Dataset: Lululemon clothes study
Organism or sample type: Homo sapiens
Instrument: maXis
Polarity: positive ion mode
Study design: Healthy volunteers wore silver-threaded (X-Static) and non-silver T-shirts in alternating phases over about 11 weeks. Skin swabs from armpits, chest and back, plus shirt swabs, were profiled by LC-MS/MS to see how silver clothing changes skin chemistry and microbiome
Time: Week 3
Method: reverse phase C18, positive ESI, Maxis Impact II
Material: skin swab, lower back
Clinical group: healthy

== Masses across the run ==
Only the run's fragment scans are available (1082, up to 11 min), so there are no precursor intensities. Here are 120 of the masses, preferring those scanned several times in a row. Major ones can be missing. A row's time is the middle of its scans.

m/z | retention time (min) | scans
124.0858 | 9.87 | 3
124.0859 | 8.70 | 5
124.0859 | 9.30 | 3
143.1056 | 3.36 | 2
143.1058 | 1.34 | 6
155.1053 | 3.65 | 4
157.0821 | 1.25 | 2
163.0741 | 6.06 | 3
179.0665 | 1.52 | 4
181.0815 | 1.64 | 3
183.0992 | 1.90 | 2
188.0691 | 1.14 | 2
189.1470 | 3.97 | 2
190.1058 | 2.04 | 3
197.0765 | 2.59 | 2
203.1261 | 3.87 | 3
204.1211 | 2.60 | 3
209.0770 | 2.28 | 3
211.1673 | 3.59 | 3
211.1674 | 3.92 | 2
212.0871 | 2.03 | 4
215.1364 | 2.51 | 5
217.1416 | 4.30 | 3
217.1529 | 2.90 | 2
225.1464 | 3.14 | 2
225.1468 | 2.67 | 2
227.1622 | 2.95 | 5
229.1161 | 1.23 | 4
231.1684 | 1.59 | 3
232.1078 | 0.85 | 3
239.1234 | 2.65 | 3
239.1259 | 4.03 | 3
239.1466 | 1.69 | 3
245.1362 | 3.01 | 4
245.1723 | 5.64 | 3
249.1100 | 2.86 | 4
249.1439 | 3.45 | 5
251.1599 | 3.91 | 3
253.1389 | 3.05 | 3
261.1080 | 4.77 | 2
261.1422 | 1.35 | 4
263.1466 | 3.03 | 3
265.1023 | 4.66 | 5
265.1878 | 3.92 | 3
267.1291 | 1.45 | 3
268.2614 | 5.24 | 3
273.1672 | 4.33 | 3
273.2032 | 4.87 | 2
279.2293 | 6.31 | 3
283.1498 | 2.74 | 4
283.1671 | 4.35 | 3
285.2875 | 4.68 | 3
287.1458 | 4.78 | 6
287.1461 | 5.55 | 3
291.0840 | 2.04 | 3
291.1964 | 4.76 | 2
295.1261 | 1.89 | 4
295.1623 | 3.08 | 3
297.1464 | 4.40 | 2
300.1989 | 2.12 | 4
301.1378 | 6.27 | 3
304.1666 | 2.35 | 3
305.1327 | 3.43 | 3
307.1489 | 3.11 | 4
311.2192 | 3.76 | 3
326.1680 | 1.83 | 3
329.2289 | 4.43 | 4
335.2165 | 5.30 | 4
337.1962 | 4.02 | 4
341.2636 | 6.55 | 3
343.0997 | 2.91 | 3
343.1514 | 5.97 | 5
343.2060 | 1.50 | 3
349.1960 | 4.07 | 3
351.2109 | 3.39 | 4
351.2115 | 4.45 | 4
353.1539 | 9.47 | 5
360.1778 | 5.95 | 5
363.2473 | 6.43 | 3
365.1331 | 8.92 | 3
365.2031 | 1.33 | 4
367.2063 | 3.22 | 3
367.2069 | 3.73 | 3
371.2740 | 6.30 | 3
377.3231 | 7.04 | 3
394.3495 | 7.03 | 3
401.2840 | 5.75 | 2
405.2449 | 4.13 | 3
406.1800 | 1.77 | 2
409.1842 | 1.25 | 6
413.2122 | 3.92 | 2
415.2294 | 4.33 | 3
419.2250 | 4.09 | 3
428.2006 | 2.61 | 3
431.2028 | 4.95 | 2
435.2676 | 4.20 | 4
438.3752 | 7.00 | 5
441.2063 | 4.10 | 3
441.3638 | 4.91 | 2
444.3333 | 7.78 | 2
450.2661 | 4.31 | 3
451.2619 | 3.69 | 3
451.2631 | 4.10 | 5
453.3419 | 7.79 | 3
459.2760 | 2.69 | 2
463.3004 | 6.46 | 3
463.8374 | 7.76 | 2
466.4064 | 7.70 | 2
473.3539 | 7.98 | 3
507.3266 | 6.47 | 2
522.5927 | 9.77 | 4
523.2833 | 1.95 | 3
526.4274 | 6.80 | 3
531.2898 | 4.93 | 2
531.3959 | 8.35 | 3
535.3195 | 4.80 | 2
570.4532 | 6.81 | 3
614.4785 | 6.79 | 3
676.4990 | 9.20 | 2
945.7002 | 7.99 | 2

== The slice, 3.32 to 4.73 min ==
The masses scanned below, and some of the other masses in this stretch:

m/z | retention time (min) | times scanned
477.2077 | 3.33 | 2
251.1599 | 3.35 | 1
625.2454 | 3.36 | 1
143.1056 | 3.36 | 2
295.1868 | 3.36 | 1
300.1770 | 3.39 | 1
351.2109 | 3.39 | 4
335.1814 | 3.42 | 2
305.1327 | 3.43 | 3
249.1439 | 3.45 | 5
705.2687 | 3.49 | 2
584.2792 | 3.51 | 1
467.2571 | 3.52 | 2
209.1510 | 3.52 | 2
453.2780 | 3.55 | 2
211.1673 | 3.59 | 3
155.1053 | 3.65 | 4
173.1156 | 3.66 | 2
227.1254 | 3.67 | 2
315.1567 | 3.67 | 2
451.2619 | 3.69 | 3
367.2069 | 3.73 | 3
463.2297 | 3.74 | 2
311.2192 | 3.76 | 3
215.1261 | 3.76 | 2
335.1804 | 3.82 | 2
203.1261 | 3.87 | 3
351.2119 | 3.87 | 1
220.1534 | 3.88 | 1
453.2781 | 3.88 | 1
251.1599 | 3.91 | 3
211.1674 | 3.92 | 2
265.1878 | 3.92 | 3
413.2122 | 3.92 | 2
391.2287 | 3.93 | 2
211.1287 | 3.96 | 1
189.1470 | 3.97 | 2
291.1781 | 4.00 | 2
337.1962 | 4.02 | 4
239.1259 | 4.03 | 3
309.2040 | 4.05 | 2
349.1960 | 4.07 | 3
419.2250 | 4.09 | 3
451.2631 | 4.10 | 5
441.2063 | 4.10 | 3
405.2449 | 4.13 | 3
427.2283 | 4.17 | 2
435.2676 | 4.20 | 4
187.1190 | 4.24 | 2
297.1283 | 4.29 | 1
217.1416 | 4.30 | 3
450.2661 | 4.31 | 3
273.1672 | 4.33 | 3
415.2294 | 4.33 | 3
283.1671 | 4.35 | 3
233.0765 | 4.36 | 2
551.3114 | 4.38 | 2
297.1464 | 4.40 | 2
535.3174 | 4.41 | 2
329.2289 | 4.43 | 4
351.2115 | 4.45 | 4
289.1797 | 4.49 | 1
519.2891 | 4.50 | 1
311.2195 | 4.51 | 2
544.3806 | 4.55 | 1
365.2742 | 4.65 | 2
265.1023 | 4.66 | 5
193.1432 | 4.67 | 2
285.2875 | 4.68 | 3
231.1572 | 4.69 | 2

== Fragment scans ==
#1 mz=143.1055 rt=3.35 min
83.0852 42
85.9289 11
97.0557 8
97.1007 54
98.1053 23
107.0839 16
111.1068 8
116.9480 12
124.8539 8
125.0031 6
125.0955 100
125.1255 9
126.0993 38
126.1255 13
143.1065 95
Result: Likely formula C8H14O2 ([M+H]+, ion C8H15O2+). A better scan would help confirm this. (p = 0.91).
Fragment ions: 83.0852: C6H11+ loss of C2H4O2; 97.1007: C7H13+ loss of CH2O2; 107.0839: C8H11+ loss of 2 H2O; 125.0955: C8H13O+ loss of H2O; 143.1065: precursor
Candidates for C8H14O2 [M+H]+, with the chance of each: gamma-Octanolactone, CCCCC1CCC(=O)O1 9%; CCCC1CCCC(=O)O1 4%; something else 87%

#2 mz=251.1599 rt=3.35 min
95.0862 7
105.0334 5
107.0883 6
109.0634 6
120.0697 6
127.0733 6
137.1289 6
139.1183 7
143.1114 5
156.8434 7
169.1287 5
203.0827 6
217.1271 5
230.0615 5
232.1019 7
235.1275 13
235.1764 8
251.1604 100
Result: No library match. No formula scored well. Low-mass fragments fit 95.0862 C7H11+.

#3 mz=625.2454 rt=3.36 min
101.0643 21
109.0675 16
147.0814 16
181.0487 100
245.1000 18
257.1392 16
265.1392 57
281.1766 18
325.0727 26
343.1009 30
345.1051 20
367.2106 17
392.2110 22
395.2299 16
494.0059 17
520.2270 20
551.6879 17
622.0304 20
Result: Best ion formula, uncertain: C30H41O14+. A better scan would help confirm this. (p = 0.79).
Fragment ions: 147.0814: C10H11O+; 181.0487: C9H9O4+; 245.1000: C11H17O6+; 257.1392: C13H21O5+; 281.1766: C16H25O4+; 325.0727: C18H13O6+; 343.1009: C15H19O9+; 345.1051: C11H21O12+; 367.2106: C20H31O6+; 395.2299: C18H35O9+
Candidates for C30H40O14 [M+H]+, with the chance of each: COc1cc(C(=O)OCC2OC(OC3CC4(C)COC(C)(C3)C4(O)C=CC(C)=CC(=O)O)C(O)C(O)C2O)cc(OC)c1O 21%; something else 79%

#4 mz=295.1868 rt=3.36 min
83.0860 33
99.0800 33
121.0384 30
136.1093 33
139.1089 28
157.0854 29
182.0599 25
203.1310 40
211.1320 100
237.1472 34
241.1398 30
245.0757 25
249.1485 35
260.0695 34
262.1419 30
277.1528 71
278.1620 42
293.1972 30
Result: Best ion formula, uncertain: C17H27O4+. A better scan would help confirm this. Some main peaks are unassigned, so the spectrum may be mixed.

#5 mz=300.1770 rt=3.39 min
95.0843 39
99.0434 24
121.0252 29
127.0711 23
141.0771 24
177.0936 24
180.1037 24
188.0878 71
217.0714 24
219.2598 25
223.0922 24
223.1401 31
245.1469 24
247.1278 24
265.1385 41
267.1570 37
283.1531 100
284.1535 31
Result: Best ion formula, uncertain: C15H26NO5+. A better scan would help confirm this. Some main peaks are unassigned, so the spectrum may be mixed.

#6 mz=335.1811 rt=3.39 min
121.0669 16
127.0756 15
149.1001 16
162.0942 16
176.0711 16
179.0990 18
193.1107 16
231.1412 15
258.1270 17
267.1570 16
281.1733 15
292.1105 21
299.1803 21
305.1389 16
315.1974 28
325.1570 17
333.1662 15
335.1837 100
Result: Best ion formula, uncertain: C17H28NaO5+. Another ion of the same compound would help confirm this.

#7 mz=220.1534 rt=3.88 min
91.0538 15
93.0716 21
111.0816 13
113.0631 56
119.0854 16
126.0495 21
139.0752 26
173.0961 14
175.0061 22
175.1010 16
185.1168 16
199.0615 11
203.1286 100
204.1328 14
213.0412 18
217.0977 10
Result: Best ion formula, uncertain: C10H22NO4+. (p = 0.61).
Fragment ions: 91.0538: C7H7+; 93.0716: C7H9+; 111.0816: C7H11O+; 119.0854: C9H11+; 139.0752: C8H11O2+; 185.1168: C10H17O3+ loss of H2O + NH3; 203.1286: C10H19O4+ loss of NH3

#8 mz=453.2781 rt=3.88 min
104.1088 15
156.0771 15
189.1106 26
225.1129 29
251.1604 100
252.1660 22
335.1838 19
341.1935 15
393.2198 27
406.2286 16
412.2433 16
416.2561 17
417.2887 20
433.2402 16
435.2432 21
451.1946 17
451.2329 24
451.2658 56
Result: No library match. No formula scored well. Low-mass fragments fit 104.1088 C5H14NO+. Commonly read as 104.1088 (choline), though other structures fit.

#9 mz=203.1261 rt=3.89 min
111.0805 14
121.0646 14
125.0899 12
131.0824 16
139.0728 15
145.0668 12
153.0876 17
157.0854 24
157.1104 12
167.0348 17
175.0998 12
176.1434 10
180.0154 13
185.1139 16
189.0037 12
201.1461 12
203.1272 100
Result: Ion formula C10H19O4+; adduct and structure open. A better scan would help confirm this.

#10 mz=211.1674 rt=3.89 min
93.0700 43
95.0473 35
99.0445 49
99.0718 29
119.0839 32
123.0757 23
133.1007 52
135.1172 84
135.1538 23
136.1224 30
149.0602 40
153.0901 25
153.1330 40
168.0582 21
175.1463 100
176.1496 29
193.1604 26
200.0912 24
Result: Best ion formula, uncertain: C13H23O2+. Some main peaks are unassigned, so the spectrum may be mixed.

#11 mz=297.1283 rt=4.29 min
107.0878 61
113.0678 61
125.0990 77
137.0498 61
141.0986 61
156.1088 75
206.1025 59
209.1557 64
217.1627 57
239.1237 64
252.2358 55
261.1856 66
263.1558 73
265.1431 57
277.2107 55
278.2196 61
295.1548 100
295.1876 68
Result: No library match. No formula scored well. Precursor loses HPO3 to 217.1627, C2H8NO4P to 156.1088.

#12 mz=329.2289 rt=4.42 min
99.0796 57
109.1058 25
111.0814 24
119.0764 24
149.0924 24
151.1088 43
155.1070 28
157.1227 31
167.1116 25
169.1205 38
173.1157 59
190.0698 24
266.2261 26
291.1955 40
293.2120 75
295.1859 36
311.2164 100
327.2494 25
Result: Best ion formula, uncertain: C18H33O5+. A better scan would help confirm this. Some main peaks are unassigned, so the spectrum may be mixed.

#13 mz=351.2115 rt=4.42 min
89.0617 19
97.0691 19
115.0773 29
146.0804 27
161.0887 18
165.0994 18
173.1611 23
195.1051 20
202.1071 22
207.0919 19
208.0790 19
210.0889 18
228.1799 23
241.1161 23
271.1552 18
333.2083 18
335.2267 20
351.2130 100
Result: Best ion formula, uncertain: C18H32NaO5+. Another ion of the same compound would help confirm this. Some main peaks are unassigned, so the spectrum may be mixed.

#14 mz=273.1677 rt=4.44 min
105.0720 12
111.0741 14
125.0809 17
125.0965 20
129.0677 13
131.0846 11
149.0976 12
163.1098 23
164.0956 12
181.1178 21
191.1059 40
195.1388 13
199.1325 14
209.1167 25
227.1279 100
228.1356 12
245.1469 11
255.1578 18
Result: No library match. No formula scored well. Precursor loses H2O to 255.1578, C2H6O to 227.1279.

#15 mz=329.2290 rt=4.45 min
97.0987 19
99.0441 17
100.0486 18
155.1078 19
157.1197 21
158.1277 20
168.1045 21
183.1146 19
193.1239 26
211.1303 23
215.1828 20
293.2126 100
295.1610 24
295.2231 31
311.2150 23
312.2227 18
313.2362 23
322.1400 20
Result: Best ion formula, uncertain: C18H33O5+. A better scan would help confirm this. Some main peaks are unassigned, so the spectrum may be mixed.

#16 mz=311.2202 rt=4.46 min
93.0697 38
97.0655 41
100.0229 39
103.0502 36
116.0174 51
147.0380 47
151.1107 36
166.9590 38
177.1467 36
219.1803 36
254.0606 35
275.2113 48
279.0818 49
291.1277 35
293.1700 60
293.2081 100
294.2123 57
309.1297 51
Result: Best ion formula, uncertain: C18H31O4+. A better scan would help confirm this. Some main peaks are unassigned, so the spectrum may be mixed.

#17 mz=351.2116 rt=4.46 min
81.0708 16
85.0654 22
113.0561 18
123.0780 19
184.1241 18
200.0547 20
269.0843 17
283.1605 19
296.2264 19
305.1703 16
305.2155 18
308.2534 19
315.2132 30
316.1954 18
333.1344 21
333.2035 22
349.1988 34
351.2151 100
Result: Best ion formula, uncertain: C18H32NaO5+. Another ion of the same compound would help confirm this. Some main peaks are unassigned, so the spectrum may be mixed.

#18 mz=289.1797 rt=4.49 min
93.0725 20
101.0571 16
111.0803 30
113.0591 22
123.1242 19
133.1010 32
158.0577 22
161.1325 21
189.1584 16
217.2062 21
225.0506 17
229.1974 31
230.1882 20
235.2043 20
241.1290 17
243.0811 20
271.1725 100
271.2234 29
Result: Best ion formula, uncertain: C18H25O3+. Some main peaks are unassigned, so the spectrum may be mixed.

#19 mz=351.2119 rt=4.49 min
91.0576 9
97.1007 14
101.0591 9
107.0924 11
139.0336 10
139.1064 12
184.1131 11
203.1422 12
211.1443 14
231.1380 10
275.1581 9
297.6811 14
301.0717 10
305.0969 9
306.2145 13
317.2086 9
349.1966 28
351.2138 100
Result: Best ion formula, uncertain: C20H31O5+. A better scan would help confirm this.

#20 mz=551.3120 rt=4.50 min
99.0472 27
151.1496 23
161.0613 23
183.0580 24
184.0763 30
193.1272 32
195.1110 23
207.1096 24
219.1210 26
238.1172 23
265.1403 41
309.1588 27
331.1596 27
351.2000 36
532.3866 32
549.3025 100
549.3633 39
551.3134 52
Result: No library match. No formula scored well. Low-mass fragments fit 151.1496 C11H19+.

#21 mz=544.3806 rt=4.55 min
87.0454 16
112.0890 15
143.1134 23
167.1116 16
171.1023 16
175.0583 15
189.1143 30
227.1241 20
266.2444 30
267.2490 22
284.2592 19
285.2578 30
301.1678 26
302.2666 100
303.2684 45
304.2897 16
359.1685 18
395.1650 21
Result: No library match. No formula scored well. Low-mass fragments fit 87.0454 C4H7O2+.

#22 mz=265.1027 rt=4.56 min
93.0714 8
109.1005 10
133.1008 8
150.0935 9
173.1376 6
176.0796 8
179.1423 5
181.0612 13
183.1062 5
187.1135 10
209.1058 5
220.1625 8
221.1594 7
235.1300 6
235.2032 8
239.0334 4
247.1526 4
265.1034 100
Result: Best ion formula, uncertain: C12H18NaO5+. Another ion of the same compound would help confirm this.

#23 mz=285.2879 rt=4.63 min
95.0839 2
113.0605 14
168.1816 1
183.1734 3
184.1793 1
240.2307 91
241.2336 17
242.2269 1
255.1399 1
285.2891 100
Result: [M+H]+ of C17H36N2O; probably N-[3-(Dimethylamino)propyl]dodecanamide, CCCCCCCCCCCC(=O)NCCCN(C)C or a near isomer. (p = 0.89). Likely class: Fatty Acyls.
Fragment ions: 240.2307: C15H30NO+ loss of C2H7N; 285.2891: precursor

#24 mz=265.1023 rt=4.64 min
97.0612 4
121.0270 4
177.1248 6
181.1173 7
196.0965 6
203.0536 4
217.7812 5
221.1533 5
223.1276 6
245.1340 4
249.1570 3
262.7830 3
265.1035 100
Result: Best ion formula, uncertain: C12H18NaO5+. Another ion of the same compound would help confirm this.

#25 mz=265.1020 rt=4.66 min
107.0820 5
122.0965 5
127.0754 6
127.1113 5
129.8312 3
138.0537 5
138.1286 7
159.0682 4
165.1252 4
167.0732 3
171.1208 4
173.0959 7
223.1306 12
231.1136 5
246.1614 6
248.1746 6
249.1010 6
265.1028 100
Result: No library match. No formula scored well. Precursor loses H2S to 231.1136. Low-mass fragments fit 138.1286 C9H16N+.

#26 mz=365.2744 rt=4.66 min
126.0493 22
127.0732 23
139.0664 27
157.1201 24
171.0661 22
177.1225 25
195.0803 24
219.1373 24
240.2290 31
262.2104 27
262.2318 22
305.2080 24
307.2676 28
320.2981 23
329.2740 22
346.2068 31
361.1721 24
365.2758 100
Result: Best ion formula, uncertain: C19H38N2NaO3+. A better scan would help confirm this. Some main peaks are unassigned, so the spectrum may be mixed.

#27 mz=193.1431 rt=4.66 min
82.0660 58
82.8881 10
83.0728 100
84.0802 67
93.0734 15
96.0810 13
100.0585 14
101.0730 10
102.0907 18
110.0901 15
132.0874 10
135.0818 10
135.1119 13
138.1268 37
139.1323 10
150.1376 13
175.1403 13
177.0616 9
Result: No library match. No formula scored well. Precursor loses HNCO to 150.1376. Low-mass fragments fit 84.0802 C5H10N+, 82.0660 C5H8N+. Commonly read as 84.0802 (lysine or pipecolate immonium), though other structures fit.

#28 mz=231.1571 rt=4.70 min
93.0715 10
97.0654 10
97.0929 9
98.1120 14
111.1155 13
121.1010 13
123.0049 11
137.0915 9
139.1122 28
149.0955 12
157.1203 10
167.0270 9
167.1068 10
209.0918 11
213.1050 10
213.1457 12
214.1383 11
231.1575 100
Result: Ion formula C12H23O4+; adduct and structure open. A better scan would help confirm this.

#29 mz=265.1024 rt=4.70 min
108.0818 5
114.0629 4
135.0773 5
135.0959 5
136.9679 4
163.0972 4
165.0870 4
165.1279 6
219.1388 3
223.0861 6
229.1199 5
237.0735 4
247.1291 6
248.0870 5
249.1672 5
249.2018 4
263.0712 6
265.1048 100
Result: Best ion formula, uncertain: C12H18NaO5+. Another ion of the same compound would help confirm this.

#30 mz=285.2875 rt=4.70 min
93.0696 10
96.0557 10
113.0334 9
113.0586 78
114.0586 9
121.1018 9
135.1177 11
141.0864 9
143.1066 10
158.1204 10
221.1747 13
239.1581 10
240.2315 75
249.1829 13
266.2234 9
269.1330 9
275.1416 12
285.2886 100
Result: Ion formula C17H37N2O+; adduct and structure open. A better scan would help confirm this.

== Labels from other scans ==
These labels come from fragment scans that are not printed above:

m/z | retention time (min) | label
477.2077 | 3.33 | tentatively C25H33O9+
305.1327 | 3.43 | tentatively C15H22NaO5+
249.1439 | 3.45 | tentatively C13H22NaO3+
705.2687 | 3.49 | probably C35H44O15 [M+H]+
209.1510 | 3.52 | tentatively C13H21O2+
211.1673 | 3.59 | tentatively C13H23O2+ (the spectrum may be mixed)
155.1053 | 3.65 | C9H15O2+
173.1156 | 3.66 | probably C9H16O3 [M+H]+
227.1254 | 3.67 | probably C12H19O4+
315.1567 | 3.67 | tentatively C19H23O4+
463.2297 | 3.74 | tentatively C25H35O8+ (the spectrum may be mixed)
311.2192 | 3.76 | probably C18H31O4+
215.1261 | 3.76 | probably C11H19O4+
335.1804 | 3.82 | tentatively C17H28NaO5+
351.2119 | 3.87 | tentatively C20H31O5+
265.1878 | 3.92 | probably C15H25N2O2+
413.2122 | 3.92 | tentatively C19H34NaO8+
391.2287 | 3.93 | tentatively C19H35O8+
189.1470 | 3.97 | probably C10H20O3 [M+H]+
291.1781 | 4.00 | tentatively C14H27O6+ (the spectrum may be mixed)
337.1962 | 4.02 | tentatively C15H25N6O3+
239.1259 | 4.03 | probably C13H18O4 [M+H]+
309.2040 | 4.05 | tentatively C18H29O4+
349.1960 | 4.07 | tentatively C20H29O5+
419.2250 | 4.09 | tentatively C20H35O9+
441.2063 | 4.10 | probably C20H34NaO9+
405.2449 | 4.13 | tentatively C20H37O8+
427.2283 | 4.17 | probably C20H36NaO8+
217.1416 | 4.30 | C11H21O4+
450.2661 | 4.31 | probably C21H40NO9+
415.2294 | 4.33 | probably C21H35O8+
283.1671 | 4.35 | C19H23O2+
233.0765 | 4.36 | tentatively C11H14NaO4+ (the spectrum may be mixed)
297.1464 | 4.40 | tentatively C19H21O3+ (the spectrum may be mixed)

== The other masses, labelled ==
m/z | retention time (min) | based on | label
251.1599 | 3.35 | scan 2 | not assigned
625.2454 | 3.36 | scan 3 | tentatively C30H41O14+
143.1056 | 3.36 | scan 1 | probably C8H14O2 [M+H]+
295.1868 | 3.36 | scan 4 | tentatively C17H27O4+ (the spectrum may be mixed)
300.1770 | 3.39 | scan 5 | tentatively C15H26NO5+ (the spectrum may be mixed)
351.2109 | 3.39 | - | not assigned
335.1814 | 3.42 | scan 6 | tentatively C17H28NaO5+
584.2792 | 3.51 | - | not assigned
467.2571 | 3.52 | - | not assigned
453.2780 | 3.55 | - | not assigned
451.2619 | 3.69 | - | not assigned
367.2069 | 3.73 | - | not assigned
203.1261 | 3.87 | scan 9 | probably C10H19O4+
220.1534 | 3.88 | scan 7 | tentatively C10H22NO4+
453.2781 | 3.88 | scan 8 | not assigned
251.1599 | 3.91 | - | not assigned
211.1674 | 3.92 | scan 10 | tentatively C13H23O2+ (the spectrum may be mixed)
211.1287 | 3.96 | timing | probably [M+Na]+ of the molecule that gives 189.1470 (C10H20O3)
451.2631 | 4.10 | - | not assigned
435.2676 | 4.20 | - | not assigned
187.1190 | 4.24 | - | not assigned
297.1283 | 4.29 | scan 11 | not assigned
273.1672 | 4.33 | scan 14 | not assigned
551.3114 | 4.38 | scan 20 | not assigned
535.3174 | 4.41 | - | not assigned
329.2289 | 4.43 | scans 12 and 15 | tentatively C18H33O5+ (the spectrum may be mixed)
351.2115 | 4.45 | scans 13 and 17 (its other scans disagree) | tentatively C18H32NaO5+ (the spectrum may be mixed)
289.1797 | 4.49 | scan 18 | tentatively C18H25O3+ (the spectrum may be mixed)
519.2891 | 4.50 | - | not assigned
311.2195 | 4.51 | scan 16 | tentatively C18H31O4+ (the spectrum may be mixed)
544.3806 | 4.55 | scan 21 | not assigned
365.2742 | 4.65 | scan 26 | tentatively C19H38N2NaO3+ (the spectrum may be mixed)
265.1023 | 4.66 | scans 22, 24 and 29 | tentatively C12H18NaO5+
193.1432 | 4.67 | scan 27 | not assigned
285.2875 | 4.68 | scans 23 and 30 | likely N-[3-(Dimethylamino)propyl]dodecanamide or an isomer, C17H36N2O [M+H]+, usually a lab contaminant
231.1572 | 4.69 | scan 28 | probably C12H23O4+

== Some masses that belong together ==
- At 3.97 min, 2 masses probably come from one molecule, C10H20O3: 189.1470 [M+H]+ and 211.1287 [M+Na]+.